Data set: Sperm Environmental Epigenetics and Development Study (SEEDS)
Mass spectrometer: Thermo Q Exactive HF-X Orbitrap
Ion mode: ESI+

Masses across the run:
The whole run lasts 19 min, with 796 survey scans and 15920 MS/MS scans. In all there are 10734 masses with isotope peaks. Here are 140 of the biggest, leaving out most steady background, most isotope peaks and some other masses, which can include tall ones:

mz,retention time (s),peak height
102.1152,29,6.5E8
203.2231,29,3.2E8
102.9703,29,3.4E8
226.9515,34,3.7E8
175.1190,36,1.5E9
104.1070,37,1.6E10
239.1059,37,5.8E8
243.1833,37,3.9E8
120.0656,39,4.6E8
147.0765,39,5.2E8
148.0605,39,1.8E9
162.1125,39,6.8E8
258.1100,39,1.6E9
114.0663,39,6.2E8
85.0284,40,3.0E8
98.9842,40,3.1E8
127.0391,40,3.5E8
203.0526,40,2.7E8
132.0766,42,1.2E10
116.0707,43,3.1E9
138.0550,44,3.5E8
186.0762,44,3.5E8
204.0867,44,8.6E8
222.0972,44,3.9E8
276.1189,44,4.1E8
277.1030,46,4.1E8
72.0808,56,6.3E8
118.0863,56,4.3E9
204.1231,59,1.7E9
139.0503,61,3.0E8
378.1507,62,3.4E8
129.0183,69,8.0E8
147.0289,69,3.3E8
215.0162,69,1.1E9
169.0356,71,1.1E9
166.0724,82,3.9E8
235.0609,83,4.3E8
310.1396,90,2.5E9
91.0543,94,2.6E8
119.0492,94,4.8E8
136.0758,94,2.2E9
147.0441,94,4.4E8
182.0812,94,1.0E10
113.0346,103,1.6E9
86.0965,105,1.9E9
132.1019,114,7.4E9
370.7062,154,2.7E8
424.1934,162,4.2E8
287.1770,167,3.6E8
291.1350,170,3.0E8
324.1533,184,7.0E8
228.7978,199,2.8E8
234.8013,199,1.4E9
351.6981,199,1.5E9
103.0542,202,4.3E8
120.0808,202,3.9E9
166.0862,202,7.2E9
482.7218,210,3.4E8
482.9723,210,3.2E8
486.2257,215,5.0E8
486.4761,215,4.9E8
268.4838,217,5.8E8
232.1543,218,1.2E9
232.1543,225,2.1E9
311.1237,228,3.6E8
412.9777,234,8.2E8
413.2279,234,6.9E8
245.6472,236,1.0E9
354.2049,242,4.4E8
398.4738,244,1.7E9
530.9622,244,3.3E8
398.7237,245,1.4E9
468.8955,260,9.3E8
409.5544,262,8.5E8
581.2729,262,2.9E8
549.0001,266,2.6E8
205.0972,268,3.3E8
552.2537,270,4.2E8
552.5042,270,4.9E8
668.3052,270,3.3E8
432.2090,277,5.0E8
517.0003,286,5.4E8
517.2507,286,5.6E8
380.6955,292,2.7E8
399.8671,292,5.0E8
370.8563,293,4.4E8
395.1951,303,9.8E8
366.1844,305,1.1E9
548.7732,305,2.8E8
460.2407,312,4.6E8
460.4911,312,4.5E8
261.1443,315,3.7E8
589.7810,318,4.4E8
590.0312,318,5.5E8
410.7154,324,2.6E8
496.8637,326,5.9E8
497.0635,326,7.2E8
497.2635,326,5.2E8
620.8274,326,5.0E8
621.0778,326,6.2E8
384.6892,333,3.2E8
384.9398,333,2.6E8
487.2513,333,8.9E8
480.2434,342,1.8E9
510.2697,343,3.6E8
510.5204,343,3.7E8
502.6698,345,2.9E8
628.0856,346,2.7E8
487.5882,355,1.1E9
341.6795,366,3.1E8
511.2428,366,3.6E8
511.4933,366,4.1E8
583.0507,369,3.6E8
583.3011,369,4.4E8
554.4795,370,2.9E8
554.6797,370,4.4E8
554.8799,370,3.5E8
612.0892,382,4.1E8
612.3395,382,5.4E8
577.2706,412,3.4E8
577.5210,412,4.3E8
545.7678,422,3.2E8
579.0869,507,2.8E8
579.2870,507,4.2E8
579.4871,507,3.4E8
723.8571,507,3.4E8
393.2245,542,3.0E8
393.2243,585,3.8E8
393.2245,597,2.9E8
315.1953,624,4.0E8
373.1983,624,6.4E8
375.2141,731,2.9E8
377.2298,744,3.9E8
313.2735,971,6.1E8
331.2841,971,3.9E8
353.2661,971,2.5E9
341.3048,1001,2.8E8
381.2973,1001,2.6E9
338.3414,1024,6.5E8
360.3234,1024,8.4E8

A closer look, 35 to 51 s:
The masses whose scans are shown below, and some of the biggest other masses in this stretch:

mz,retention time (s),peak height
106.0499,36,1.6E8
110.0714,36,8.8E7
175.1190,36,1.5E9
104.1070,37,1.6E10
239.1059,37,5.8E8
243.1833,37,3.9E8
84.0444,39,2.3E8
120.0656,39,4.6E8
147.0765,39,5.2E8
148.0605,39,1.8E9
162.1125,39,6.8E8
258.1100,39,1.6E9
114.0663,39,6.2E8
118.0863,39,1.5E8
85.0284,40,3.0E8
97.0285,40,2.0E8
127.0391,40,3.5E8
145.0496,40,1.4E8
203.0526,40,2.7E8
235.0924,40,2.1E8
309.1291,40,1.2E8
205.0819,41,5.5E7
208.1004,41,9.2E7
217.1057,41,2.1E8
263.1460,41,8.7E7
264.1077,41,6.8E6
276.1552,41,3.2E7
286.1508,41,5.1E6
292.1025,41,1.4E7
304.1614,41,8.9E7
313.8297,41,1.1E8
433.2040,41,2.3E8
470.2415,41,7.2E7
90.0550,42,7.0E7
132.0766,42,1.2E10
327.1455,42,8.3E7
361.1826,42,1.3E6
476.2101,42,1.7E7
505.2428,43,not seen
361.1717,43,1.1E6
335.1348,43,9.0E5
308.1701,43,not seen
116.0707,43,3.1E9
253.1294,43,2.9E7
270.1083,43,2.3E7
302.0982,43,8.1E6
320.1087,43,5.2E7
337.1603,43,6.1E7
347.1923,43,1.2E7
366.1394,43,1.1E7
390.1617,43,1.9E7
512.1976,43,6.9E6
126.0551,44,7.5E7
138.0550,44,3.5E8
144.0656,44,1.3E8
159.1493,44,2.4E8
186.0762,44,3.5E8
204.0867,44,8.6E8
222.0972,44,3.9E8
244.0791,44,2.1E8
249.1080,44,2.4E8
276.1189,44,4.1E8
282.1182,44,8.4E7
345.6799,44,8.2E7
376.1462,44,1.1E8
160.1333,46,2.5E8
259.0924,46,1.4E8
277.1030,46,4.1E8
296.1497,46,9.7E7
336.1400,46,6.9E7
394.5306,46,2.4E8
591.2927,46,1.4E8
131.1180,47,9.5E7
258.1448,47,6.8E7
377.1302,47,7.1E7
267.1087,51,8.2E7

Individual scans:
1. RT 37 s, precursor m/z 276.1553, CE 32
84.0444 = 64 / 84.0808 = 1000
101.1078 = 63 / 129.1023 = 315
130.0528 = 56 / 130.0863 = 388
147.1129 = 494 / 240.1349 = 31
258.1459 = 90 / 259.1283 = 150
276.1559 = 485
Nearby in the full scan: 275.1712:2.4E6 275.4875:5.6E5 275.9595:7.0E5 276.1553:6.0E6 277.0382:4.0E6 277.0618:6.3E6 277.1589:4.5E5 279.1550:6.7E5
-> [M+H]+ of C11H21N3O5; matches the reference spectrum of C(CC(N)C(=O)O)C(=O)NCCCCC(N)C(=O)O.
Peak formulas, by exact mass: 276.1559 = precursor; 259.1283 = C11H19N2O5+ loss of NH3; 258.1459 = C11H20N3O4+ loss of H2O; 147.1129 = C6H15N2O2+ loss of C5H7NO3; 130.0863 = C6H12NO2+ loss of C5H10N2O3; 129.1023 = C6H13N2O+ loss of C5H9NO4; 101.1078 = C5H13N2+ loss of C6H9NO5; 84.0808 = C5H10N+ loss of C6H12N2O5; 84.0444 = C4H6NO+ loss of C7H16N2O4

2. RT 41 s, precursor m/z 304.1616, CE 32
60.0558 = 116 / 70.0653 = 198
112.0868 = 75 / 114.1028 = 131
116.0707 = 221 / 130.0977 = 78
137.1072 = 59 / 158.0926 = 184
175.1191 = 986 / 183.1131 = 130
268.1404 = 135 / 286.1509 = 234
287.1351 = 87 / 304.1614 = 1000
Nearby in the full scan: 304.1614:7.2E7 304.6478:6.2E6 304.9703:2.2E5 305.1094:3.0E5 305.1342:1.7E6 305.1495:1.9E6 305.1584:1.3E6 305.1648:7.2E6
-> The ion is C11H22N5O5+. (p = 1.00).
Peak formulas, by exact mass: 304.1614 = precursor; 287.1351 = C11H19N4O5+ loss of NH3; 286.1509 = C11H20N5O4+ loss of H2O; 268.1404 = C11H18N5O3+ loss of 2 H2O; 183.1131 = C9H15N2O2+ loss of C2H7N3O3; 175.1191 = C6H15N4O2+ loss of C5H7NO3; 158.0926 = C6H12N3O2+ loss of C5H10N2O3; 137.1072 = C8H13N2+ loss of C3H9N3O5; 130.0977 = C5H12N3O+ loss of C6H10N2O4; 116.0707 = C5H10NO2+ loss of C6H12N4O3; 114.1028 = C5H12N3+ loss of C6H10N2O5; 112.0868 = C5H10N3+ loss of C6H12N2O5; 70.0653 = C4H8N+

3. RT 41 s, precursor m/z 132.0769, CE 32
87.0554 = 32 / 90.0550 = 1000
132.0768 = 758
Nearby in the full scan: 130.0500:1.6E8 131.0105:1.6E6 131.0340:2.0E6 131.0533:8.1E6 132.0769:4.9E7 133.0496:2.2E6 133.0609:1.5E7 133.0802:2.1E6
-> [M+H]+ of C4H9N3O2, probably Creatine, CN(CC(=O)O)C(=N)N. (p = 0.86).
Candidates for C4H9N3O2 [M+H]+, with the chance of each: 86% Creatine, CN(CC(=O)O)C(=N)N; 14% other
Peak formulas, by exact mass: 132.0768 = precursor; 90.0550 = C3H8NO2+ loss of CH2N2

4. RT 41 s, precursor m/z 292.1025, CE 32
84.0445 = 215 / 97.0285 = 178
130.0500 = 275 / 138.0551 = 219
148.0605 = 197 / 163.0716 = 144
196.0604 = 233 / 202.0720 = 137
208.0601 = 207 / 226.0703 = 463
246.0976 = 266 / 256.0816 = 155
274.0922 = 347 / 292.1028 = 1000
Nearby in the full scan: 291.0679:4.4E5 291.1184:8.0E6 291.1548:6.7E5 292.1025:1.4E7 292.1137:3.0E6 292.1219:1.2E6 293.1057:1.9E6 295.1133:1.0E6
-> The ion is C11H18NO8+. (p = 1.00).
Peak formulas, by exact mass: 292.1028 = precursor; 274.0922 = C11H16NO7+ loss of H2O; 256.0816 = C11H14NO6+ loss of 2 H2O; 246.0976 = C10H16NO6+ loss of CH2O2; 226.0703 = C10H12NO5+; 208.0601 = C10H10NO4+; 202.0720 = C8H12NO5+ loss of C3H6O3; 196.0604 = C9H10NO4+; 148.0605 = C5H10NO4+ loss of C6H8O4; 138.0551 = C7H8NO2+ loss of C4H10O6; 130.0500 = C5H8NO3+ loss of C6H10O5; 97.0285 = C5H5O2+ loss of C6H13NO6; 84.0445 = C4H6NO+

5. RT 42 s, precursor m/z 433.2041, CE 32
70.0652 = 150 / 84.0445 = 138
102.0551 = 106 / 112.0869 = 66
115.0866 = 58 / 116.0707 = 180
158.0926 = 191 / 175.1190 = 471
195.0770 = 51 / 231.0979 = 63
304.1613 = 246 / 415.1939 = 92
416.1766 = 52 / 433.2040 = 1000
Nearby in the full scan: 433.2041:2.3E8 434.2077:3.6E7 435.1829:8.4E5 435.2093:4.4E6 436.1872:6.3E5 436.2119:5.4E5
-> Ion C16H29N6O8+, likely [M+H]+ of C16H28N6O8; structure open. (p = 1.00).
Candidates for C16H28N6O8 [M+H]+, with the chance of each: 43% glutamylglutamylarginine, NC(N)=NCCCC(NC(=O)C(CCC(=O)O)NC(=O)C(N)CCC(=O)O)C(=O)O; 57% other
Peak formulas, by exact mass: 433.2040 = precursor; 416.1766 = C16H26N5O8+ loss of NH3; 415.1939 = C16H27N6O7+ loss of H2O; 304.1613 = C11H22N5O5+ loss of C5H7NO3; 231.0979 = C9H15N2O5+; 195.0770 = C9H11N2O3+; 175.1190 = C6H15N4O2+; 158.0926 = C6H12N3O2+; 116.0707 = C5H10NO2+; 115.0866 = C5H11N2O+; 112.0869 = C5H10N3+; 102.0551 = C4H8NO2+; 84.0445 = C4H6NO+; 70.0652 = C4H8N+

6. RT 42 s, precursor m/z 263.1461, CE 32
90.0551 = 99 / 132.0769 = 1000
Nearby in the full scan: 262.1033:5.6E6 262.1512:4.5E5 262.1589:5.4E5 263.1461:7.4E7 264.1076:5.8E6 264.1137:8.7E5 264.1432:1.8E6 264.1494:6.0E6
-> Comes out with scan 3, and the two masses fit one molecule, C4H9N3O2, as [M+H]+ there and [2M+H]+ here. The ion is then C8H19N6O4+.
Peak formulas, by exact mass: 132.0769 = C4H10N3O2+ loss of C4H9N3O2; 90.0551 = C3H8NO2+ loss of C5H11N5O2

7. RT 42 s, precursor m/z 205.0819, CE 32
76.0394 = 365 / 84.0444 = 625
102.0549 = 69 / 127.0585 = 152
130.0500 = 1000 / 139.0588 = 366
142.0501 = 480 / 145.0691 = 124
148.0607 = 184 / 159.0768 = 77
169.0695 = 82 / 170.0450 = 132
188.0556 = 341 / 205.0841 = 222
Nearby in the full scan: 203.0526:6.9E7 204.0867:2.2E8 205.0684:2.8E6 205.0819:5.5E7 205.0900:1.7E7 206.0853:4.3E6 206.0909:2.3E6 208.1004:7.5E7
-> Ion C7H13N2O5+, likely [M+H]+ of C7H12N2O5; structure open. (p = 0.99). Likely class: Carboxylic acids and derivatives.
Candidates for C7H12N2O5 [M+H]+, with the chance of each: 24% Glutamylglycine, NC(CCC(=O)NCC(=O)O)C(=O)O; 9% glycyl-glutamate, NCC(=O)NC(CCC(=O)O)C(=O)O; 67% other
Peak formulas, by exact mass: 205.0841 = precursor; 188.0556 = C7H10NO5+ loss of NH3; 170.0450 = C7H8NO4+ loss of H2O + NH3; 159.0768 = C6H11N2O3+ loss of CH2O2; 148.0607 = C5H10NO4+ loss of C2H3NO; 142.0501 = C6H8NO3+ loss of CH5NO2; 130.0500 = C5H8NO3+ loss of C2H5NO2; 102.0549 = C4H8NO2+ loss of C3H5NO3; 84.0444 = C4H6NO+ loss of C3H7NO4; 76.0394 = C2H6NO2+ loss of C5H7NO3

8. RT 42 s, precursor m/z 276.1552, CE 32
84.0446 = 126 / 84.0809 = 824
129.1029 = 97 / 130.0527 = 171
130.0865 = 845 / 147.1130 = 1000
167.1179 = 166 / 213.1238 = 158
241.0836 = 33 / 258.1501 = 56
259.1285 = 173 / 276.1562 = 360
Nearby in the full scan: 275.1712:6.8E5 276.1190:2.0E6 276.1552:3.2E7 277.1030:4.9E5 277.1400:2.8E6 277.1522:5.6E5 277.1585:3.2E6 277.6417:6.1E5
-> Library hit: NC(CCCCNC(=O)CCC(N)C(=O)O)C(=O)O; C11H21N3O5; [M+H]+.
Peak formulas, by exact mass: 276.1562 = precursor; 259.1285 = C11H19N2O5+ loss of NH3; 213.1238 = C10H17N2O3+ loss of CH5NO2; 167.1179 = C9H15N2O+ loss of C2H7NO4; 147.1130 = C6H15N2O2+ loss of C5H7NO3; 130.0865 = C6H12NO2+ loss of C5H10N2O3; 130.0527 = C8H6N2+•; 129.1029 = C6H13N2O+ loss of C5H9NO4; 84.0809 = C5H10N+ loss of C6H12N2O5; 84.0446 = C4H6NO+ loss of C7H16N2O4

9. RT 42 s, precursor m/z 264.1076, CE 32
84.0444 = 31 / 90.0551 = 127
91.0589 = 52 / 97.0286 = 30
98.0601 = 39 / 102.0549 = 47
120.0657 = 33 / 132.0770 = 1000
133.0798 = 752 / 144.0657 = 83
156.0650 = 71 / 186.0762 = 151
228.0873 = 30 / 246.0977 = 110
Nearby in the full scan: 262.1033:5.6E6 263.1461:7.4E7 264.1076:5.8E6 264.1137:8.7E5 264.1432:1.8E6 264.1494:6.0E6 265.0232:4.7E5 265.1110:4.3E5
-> The ion is C10H18NO7+. Another ion of the same compound would help confirm this. The spectrum may be mixed.

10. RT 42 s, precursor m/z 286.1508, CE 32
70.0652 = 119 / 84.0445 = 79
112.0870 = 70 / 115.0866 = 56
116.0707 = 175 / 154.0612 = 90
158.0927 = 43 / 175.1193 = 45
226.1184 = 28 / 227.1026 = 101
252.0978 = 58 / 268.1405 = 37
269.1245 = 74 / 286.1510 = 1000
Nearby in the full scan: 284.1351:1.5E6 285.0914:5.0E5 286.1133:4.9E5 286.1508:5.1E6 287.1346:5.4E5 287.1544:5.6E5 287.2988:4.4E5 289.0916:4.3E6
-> Elutes with scan 2, whose fragments include this mass, so it may be a piece formed before the scan. Without that clue: The ion is C11H20N5O4+. (p = 0.99).
Peak formulas, by exact mass: 286.1510 = precursor; 269.1245 = C11H17N4O4+ loss of NH3; 268.1405 = C11H18N5O3+ loss of H2O; 227.1026 = C10H15N2O4+ loss of CH5N3; 226.1184 = C10H16N3O3+ loss of CH4N2O; 175.1193 = C6H15N4O2+ loss of C5H5NO2; 158.0927 = C6H12N3O2+ loss of C5H8N2O2; 154.0612 = C6H8N3O2+ loss of C5H12N2O2; 116.0707 = C5H10NO2+ loss of C6H10N4O2; 115.0866 = C5H11N2O+ loss of C6H9N3O3; 112.0870 = C5H10N3+ loss of C6H10N2O4; 84.0445 = C4H6NO+; 70.0652 = C4H8N+

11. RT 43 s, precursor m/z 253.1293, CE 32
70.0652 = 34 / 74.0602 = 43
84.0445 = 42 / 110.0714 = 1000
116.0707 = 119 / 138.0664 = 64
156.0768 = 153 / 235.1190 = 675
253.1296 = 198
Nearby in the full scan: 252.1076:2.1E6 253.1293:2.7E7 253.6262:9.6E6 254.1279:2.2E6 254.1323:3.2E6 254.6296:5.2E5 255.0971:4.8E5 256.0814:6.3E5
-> Tentatively Histidylproline, NC(Cc1c[nH]cn1)C(=O)N1CCCC1C(=O)O or a related isomer (C11H16N4O3, [M+H]+). (p = 0.54).
Peak formulas, by exact mass: 253.1296 = precursor; 235.1190 = C11H15N4O2+ loss of H2O; 156.0768 = C6H10N3O2+ loss of C5H7NO; 138.0664 = C6H8N3O+ loss of C5H9NO2; 116.0707 = C5H10NO2+ loss of C6H7N3O; 110.0714 = C5H8N3+ loss of C6H9NO3; 84.0445 = C4H6NO+ loss of C7H11N3O2; 74.0602 = C3H8NO+ loss of C8H9N3O2

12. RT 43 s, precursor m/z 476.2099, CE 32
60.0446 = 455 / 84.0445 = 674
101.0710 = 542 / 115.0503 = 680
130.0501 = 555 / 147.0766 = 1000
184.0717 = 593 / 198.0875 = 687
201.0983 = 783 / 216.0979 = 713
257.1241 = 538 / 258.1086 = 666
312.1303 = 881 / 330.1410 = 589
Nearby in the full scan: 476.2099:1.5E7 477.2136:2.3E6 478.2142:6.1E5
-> Candidate ion formulas, none certain: C17H30N7O9+, score 0.43. Low-mass fragments fit 147.0766 C5H11N2O3+, 130.0501 C5H8NO3+, 115.0503 C4H7N2O2+, 101.0710 C4H9N2O+, 84.0445 C4H6NO+, 60.0446 C2H6NO+.

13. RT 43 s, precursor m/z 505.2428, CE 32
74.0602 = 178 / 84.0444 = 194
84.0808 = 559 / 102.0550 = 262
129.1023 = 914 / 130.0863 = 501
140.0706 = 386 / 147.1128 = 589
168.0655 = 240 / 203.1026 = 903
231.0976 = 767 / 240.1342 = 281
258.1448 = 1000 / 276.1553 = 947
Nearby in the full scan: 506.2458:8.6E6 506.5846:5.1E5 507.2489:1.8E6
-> Low-mass fragments fit 168.0655 C8H10NO3+, 147.1128 C6H15N2O2+, 140.0706 C7H10NO2+, 130.0863 C6H12NO2+, 129.1023 C6H13N2O+, 102.0550 C4H8NO2+, 84.0808 C5H10N+, 84.0444 C4H6NO+, 74.0602 C3H8NO+.

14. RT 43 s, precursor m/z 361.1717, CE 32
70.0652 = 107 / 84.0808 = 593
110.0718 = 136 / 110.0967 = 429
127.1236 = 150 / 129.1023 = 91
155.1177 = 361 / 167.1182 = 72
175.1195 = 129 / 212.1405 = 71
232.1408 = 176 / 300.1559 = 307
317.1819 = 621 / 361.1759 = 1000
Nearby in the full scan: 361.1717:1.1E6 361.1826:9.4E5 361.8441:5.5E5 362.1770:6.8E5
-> Losses from the precursor: CO2 to 317.1819. Low-mass fragments fit 167.1182 C9H15N2O+, 155.1177 C8H15N2O+, 129.1023 C6H13N2O+, 127.1236 C7H15N2+, 110.0967 C7H12N+, 110.0718 C5H8N3+, 84.0808 C5H10N+, 70.0652 C4H8N+. The spectrum may be mixed.

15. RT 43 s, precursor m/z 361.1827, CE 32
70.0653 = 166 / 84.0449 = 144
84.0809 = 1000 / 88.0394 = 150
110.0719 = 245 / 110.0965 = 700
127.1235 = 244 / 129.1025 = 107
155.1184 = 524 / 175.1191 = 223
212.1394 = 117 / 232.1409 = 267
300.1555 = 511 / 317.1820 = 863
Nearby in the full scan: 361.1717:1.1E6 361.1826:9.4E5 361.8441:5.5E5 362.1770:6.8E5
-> Candidate ion formulas, none certain: C13H25N6O6+, score 0.22. Low-mass fragments fit 155.1184 C8H15N2O+, 129.1025 C6H13N2O+, 127.1235 C7H15N2+, 110.0965 C7H12N+, 88.0394 C3H6NO2+, 84.0809 C5H10N+, 84.0449 C4H6NO+, 70.0653 C4H8N+. The spectrum may be mixed.

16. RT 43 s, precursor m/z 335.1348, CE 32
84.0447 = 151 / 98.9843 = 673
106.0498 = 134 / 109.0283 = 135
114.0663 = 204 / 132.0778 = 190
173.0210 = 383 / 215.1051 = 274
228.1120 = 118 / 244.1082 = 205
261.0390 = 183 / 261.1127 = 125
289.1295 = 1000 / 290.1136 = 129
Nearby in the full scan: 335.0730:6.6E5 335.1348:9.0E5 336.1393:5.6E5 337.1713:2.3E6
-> Losses from the precursor: CH3NO to 290.1136, CH2O2 to 289.1295. Low-mass fragments fit 114.0663 C4H8N3O+, 109.0283 C6H5O2+, 106.0498 C3H8NO3+, 84.0447 C4H6NO+.

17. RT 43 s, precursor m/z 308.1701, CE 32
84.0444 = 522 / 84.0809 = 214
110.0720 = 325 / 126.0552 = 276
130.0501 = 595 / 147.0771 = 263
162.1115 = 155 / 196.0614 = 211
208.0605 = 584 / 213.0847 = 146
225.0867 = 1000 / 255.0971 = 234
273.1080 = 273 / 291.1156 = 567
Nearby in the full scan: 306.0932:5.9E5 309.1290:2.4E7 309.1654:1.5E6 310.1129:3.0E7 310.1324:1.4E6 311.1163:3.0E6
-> Losses from the precursor: C6H10O4 to 162.1115. Low-mass fragments fit 147.0771 C5H11N2O3+, 130.0501 C5H8NO3+, 126.0552 C6H8NO2+, 84.0809 C5H10N+, 84.0444 C4H6NO+.

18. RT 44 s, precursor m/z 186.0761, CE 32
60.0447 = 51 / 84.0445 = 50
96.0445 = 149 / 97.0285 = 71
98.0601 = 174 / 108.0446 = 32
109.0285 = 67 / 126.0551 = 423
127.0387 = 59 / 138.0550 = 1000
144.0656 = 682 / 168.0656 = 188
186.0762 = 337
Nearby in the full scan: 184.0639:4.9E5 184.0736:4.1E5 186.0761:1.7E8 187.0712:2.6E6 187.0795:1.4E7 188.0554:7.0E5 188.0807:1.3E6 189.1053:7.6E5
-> The ion is C8H12NO4+. Possibly formed in the source. (p = 1.00).
Peak formulas, by exact mass: 186.0762 = precursor; 168.0656 = C8H10NO3+ loss of H2O; 144.0656 = C6H10NO3+ loss of C2H2O; 138.0550 = C7H8NO2+ loss of CH4O2; 127.0387 = C6H7O3+ loss of C2H5NO; 126.0551 = C6H8NO2+ loss of C2H4O2; 109.0285 = C6H5O2+ loss of C2H7NO2; 98.0601 = C5H8NO+ loss of C3H4O3; 97.0285 = C5H5O2+ loss of C3H7NO2; 96.0445 = C5H6NO+ loss of C3H6O3; 84.0445 = C4H6NO+ loss of C4H6O3; 60.0447 = C2H6NO+ loss of C6H6O3

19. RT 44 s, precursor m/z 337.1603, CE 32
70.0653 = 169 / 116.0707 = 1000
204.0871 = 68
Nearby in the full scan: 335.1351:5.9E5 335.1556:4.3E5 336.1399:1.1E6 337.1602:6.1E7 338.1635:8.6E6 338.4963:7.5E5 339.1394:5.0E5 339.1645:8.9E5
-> Best ion formula, uncertain: C13H25N2O8+. (p = 0.60).
Candidates for C13H24N2O8 [M+H]+, with the chance of each: 43% CC(=O)NC1C(O)OC(CO)C(O)C1OC(C)CNCC(=O)O; 57% other
Peak formulas, by exact mass: 204.0871 = C8H14NO5+ loss of C5H11NO3; 116.0707 = C5H10NO2+; 70.0653 = C4H8N+

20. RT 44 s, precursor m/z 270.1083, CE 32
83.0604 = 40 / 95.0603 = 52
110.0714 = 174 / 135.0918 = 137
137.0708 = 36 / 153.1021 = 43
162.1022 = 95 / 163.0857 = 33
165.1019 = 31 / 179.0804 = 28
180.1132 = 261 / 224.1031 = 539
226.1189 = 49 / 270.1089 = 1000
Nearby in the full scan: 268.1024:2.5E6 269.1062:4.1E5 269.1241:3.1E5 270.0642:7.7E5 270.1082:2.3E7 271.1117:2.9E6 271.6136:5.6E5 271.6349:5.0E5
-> Ion C11H16N3O5+, likely [M+H]+ of C11H15N3O5; structure open. (p = 0.96).
Peak formulas, by exact mass: 270.1089 = precursor; 226.1189 = C10H16N3O3+ loss of CO2; 224.1031 = C10H14N3O3+ loss of CH2O2; 180.1132 = C9H14N3O+ loss of C2H2O4; 165.1019 = C9H13N2O+ loss of C2H3NO4; 162.1022 = C9H12N3+ loss of C2H4O5; 153.1021 = C8H13N2O+ loss of C3H3NO4; 137.0708 = C7H9N2O+ loss of C4H7NO4; 135.0918 = C8H11N2+ loss of C3H5NO5; 110.0714 = C5H8N3+ loss of C6H8O5; 95.0603 = C5H7N2+ loss of C6H9NO5; 83.0604 = C4H7N2+ loss of C7H9NO5

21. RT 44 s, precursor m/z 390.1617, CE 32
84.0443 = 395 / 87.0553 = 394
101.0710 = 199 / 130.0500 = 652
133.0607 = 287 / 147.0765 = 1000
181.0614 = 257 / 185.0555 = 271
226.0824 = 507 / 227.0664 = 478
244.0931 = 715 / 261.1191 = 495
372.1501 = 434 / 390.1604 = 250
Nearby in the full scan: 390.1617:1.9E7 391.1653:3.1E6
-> Tentatively Asp-Gln-Gln, NC(=O)CCC(NC(=O)C(CCC(N)=O)NC(=O)C(N)CC(=O)O)C(=O)O or a related isomer (C14H23N5O8, [M+H]+). (p = 0.51).
Peak formulas, by exact mass: 390.1604 = precursor; 261.1191 = C9H17N4O5+ loss of C5H7NO3; 244.0931 = C9H14N3O5+ loss of C5H10N2O3; 227.0664 = C9H11N2O5+ loss of C5H13N3O3; 226.0824 = C9H12N3O4+ loss of C5H12N2O4; 185.0555 = C7H9N2O4+; 181.0614 = C8H9N2O3+; 147.0765 = C5H11N2O3+; 133.0607 = C4H9N2O3+; 130.0500 = C5H8NO3+; 101.0710 = C4H9N2O+; 87.0553 = C3H7N2O+; 84.0443 = C4H6NO+

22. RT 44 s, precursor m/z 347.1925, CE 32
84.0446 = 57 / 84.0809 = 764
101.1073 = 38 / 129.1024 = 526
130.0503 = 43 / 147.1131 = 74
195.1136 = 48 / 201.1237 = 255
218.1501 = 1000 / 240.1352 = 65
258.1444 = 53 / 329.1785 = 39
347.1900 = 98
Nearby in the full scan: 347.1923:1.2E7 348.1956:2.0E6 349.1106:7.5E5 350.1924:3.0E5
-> Level 3: related to the [M+H]+ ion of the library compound, NC(CCCCNC(=O)CCC(N)C(=O)O)C(=O)O, with +C3H5NO (+71.0371 Da). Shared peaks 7, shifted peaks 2. Likely C14H26N4O6, observed as [M+H]+. Treat the relationship as a lead only.
Peak formulas, by exact mass: 347.1900 = precursor; 258.1444 = C11H20N3O4+ loss of C3H7NO2; 240.1352 = C11H18N3O3+ loss of C3H9NO3; 218.1501 = C9H20N3O3+ loss of C5H7NO3; 201.1237 = C9H17N2O3+ loss of C5H10N2O3; 195.1136 = C10H15N2O2+ loss of C4H12N2O4; 147.1131 = C6H15N2O2+; 130.0503 = C5H8NO3+; 129.1024 = C6H13N2O+; 101.1073 = C5H13N2+; 84.0809 = C5H10N+; 84.0446 = C4H6NO+

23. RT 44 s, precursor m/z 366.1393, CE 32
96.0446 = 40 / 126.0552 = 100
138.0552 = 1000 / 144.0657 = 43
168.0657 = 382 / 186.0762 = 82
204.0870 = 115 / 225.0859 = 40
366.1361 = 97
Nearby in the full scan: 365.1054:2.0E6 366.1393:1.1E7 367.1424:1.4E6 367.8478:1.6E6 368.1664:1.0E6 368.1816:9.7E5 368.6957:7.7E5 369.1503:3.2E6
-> Gal.beta.1-4GlcNAc, C14H25NO11, [M+H-H2O]+, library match (level 2). SMILES C1(O)C(OC2C(CO)OC(O)C(NC(C)=O)C2O)OC(CO)C(O)C1O The isomer Glycan Lacto-N-biose (CC(=O)NC1C(O)OC(CO)C(O)C1OC1OC(CO)C(O)C(O)C1O) fits about as well.
Peak formulas, by exact mass: 366.1361 = precursor; 204.0870 = C8H14NO5+ loss of C6H10O5; 186.0762 = C8H12NO4+ loss of C6H12O6; 168.0657 = C8H10NO3+ loss of C6H14O7; 144.0657 = C6H10NO3+; 138.0552 = C7H8NO2+; 126.0552 = C6H8NO2+

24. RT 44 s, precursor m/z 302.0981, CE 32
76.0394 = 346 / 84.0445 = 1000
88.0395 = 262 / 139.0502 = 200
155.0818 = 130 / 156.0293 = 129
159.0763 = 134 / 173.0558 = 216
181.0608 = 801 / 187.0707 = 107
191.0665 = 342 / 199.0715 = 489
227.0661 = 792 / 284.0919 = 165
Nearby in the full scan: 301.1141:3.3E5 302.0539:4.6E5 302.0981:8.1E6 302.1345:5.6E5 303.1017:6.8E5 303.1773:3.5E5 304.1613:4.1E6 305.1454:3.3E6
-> The ion is C11H16N3O7+. (p = 1.00).
Peak formulas, by exact mass: 227.0661 = C9H11N2O5+ loss of C2H5NO2; 199.0715 = C8H11N2O4+ loss of C3H5NO3; 191.0665 = C6H11N2O5+ loss of C5H5NO2; 187.0707 = C7H11N2O4+ loss of C4H5NO3; 181.0608 = C8H9N2O3+ loss of C3H7NO4; 173.0558 = C6H9N2O4+ loss of C5H7NO3; 159.0763 = C6H11N2O3+ loss of C5H5NO4; 156.0293 = C6H6NO4+ loss of C5H10N2O3; 155.0818 = C7H11N2O2+ loss of C4H5NO5; 139.0502 = C6H7N2O2+ loss of C5H9NO5; 88.0395 = C3H6NO2+; 84.0445 = C4H6NO+; 76.0394 = C2H6NO2+

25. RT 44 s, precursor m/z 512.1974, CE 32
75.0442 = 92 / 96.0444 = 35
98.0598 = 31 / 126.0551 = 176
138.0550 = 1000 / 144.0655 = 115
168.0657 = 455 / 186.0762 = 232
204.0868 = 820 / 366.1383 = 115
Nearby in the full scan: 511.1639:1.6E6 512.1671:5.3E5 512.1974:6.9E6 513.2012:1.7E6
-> Tentatively globo-H, CC(=O)NC1C(O)OC(CO)C(O)C1OC1OC(CO)C(O)C(O)C1OC1OC(C)C(O)C(O)C1O or a related isomer (C20H35NO15, [M+H-H2O]+). (p = 0.52).
Candidates for C20H35NO15 [M+H-H2O]+, with the chance of each: 31% globo-H, CC(=O)NC1C(O)OC(CO)C(O)C1OC1OC(CO)C(O)C(O)C1OC1OC(C)C(O)C(O)C1O; 8% Glycan Le-X Trisaccharide, CC(=O)NC1C(O)OC(CO)C(OC2OC(CO)C(O)C(O)C2O)C1OC1OC(C)C(O)C(O)C1O; 6% Glycan Le-A Trisaccharide, CC(=O)NC1C(O)OC(CO)C(OC2OC(C)C(O)C(O)C2O)C1OC1OC(CO)C(O)C(O)C1O; 55% other
Peak formulas, by exact mass: 204.0868 = C8H14NO5+; 186.0762 = C8H12NO4+; 168.0657 = C8H10NO3+; 144.0655 = C6H10NO3+; 138.0550 = C7H8NO2+; 126.0551 = C6H8NO2+; 75.0442 = C3H7O2+

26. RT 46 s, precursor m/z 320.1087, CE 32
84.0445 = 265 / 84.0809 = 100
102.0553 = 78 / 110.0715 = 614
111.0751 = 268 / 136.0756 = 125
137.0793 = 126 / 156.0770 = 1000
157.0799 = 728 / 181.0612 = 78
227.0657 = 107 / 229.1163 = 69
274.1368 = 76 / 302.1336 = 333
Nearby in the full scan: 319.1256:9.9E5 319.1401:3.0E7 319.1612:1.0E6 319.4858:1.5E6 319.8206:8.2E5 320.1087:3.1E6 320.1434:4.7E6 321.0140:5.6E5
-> Tentatively Glutamyl-aspartyl-glycine, NC(CCC(=O)O)C(=O)NC(CC(=O)O)C(=O)NCC(=O)O or a related isomer (C11H17N3O8, [M+H]+). (p = 0.51) The spectrum may be mixed.
Candidates for C11H17N3O8 [M+H]+, with the chance of each: 38% Glutamyl-aspartyl-glycine, NC(CCC(=O)O)C(=O)NC(CC(=O)O)C(=O)NCC(=O)O; 62% other
Peak formulas, by exact mass: 227.0657 = C9H11N2O5+ loss of C2H7NO3; 181.0612 = C8H9N2O3+ loss of C3H9NO5; 156.0770 = C6H10N3O2+ loss of C5H8O6; 136.0756 = C8H10NO+ loss of C3H8N2O7; 110.0715 = C5H8N3+; 102.0553 = C4H8NO2+; 84.0809 = C5H10N+; 84.0445 = C4H6NO+

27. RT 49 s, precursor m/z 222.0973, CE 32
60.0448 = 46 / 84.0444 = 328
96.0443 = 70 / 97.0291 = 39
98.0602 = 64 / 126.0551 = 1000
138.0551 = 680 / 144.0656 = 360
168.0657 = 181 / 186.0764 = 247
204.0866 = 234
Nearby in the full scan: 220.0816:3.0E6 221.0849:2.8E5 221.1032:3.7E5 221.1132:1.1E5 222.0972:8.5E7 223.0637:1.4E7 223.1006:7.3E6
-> Putatively N-acetylglucosamine (C8H15NO6, [M+H]+): CC(O)=NC1C(O)OC(CO)C(O)C1O The isomer N-Acetyl-D-Mannosamine (CC(O)=NC(C=O)C(O)C(O)C(O)CO) fits about as well.
Peak formulas, by exact mass: 204.0866 = C8H14NO5+ loss of H2O; 186.0764 = C8H12NO4+ loss of 2 H2O; 168.0657 = C8H10NO3+ loss of 3 H2O; 144.0656 = C6H10NO3+ loss of C2H6O3; 138.0551 = C7H8NO2+; 126.0551 = C6H8NO2+; 98.0602 = C5H8NO+ loss of C3H8O5; 97.0291 = C5H5O2+; 96.0443 = C5H6NO+; 84.0444 = C4H6NO+ loss of C4H10O5; 60.0448 = C2H6NO+ loss of C6H10O5

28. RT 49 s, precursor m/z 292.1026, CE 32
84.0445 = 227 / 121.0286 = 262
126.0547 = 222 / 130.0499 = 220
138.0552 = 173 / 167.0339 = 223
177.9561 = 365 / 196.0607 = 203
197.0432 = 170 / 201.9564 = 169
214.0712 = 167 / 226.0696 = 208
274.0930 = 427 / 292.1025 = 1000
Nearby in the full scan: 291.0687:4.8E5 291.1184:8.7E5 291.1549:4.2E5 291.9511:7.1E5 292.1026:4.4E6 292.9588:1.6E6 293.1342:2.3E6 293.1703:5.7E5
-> The ion is C11H18NO8+. (p = 1.00).
Peak formulas, by exact mass: 292.1025 = precursor; 274.0930 = C11H16NO7+ loss of H2O; 214.0712 = C9H12NO5+ loss of C2H6O3; 196.0607 = C9H10NO4+; 167.0339 = C8H7O4+; 138.0552 = C7H8NO2+ loss of C4H10O6; 130.0499 = C5H8NO3+ loss of C6H10O5; 126.0547 = C6H8NO2+ loss of C5H10O6; 121.0286 = C7H5O2+; 84.0445 = C4H6NO+

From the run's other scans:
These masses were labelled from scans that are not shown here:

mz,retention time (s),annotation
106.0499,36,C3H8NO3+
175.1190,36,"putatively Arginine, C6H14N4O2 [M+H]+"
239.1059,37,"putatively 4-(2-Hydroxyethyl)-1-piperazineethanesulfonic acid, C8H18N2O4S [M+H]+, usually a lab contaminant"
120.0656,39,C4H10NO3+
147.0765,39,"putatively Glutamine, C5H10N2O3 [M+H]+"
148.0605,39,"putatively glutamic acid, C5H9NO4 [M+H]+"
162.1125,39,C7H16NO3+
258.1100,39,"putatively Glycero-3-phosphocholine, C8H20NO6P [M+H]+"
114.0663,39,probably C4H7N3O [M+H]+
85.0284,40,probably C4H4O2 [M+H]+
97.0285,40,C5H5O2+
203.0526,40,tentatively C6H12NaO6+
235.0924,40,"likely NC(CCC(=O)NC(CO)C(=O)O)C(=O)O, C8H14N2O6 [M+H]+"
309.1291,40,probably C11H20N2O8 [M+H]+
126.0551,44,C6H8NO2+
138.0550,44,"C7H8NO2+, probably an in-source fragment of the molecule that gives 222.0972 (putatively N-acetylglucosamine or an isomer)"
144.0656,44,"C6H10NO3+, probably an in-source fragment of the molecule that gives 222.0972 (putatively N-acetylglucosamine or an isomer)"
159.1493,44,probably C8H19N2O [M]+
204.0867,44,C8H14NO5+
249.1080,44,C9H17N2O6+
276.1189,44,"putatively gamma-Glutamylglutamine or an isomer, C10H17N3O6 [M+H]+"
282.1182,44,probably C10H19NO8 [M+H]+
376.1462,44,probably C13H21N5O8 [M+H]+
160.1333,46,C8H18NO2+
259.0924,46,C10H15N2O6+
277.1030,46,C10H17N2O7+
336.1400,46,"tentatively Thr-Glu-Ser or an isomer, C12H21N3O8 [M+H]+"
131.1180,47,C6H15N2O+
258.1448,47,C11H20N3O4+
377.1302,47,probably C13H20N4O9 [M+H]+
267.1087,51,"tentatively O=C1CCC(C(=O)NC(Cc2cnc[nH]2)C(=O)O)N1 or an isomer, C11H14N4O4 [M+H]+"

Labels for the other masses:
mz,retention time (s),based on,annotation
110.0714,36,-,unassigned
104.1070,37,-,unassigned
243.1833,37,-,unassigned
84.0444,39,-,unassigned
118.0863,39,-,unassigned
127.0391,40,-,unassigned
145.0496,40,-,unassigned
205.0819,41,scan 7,probably C7H12N2O5 [M+H]+
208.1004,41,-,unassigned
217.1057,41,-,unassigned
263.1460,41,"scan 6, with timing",probably [2M+H]+ of the molecule that gives 132.0766 (likely Creatine)
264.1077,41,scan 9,probably C10H18NO7+ (the spectrum may be mixed)
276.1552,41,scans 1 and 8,"putatively NC(CCCCNC(=O)CCC(N)C(=O)O)C(=O)O, C11H21N3O5 [M+H]+"
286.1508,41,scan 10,C11H20N5O4+
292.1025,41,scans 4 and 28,C11H18NO8+
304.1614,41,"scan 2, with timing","C11H22N5O5+, probably an in-source fragment of the molecule that gives 433.2040 (C16H28N6O8)"
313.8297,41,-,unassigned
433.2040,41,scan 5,probably C16H28N6O8 [M+H]+
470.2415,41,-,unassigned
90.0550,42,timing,probably an in-source fragment of the molecule that gives 132.0766 (likely Creatine)
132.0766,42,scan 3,"likely Creatine, C4H9N3O2 [M+H]+"
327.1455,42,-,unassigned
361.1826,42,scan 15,unassigned
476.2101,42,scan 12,unassigned
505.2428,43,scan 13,unassigned
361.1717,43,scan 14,unassigned
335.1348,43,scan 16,unassigned
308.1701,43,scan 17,unassigned
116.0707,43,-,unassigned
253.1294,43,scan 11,"tentatively Histidylproline or an isomer, C11H16N4O3 [M+H]+"
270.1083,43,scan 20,probably C11H15N3O5 [M+H]+
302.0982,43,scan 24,C11H16N3O7+
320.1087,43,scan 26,"tentatively Glutamyl-aspartyl-glycine or an isomer, C11H17N3O8 [M+H]+ (the spectrum may be mixed)"
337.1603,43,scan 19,tentatively C13H25N2O8+
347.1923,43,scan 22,probably C14H26N4O6 [M+H]+
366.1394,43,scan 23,"putatively Gal.beta.1-4GlcNAc or an isomer, C14H25NO11 [M+H-H2O]+"
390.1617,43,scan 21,"tentatively Asp-Gln-Gln or an isomer, C14H23N5O8 [M+H]+"
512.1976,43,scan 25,"tentatively globo-H or an isomer, C20H35NO15 [M+H-H2O]+"
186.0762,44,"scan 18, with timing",probably [M+H-2H2O]+ of the molecule that gives 222.0972 (putatively N-acetylglucosamine or an isomer)
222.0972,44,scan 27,"putatively N-acetylglucosamine or an isomer, C8H15NO6 [M+H]+"
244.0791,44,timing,probably [M+Na]+ of the molecule that gives 222.0972 (putatively N-acetylglucosamine or an isomer)
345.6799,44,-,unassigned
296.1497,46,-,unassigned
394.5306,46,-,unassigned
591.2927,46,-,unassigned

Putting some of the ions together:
- At 41 s, 2 masses probably come from one molecule, C16H28N6O8: 433.2040 [M+H]+ and 304.1614 fragment.
- At 42 s, 3 masses probably come from one molecule, likely Creatine (C4H9N3O2): 132.0766 [M+H]+, 263.1460 [2M+H]+ and 90.0550 fragment.
- At 44 s, 5 masses probably come from one molecule, putatively N-acetylglucosamine or an isomer (C8H15NO6): 222.0972 [M+H]+, 244.0791 [M+Na]+, 186.0762 [M+H-2H2O]+, 138.0550 fragment and 144.0656 fragment.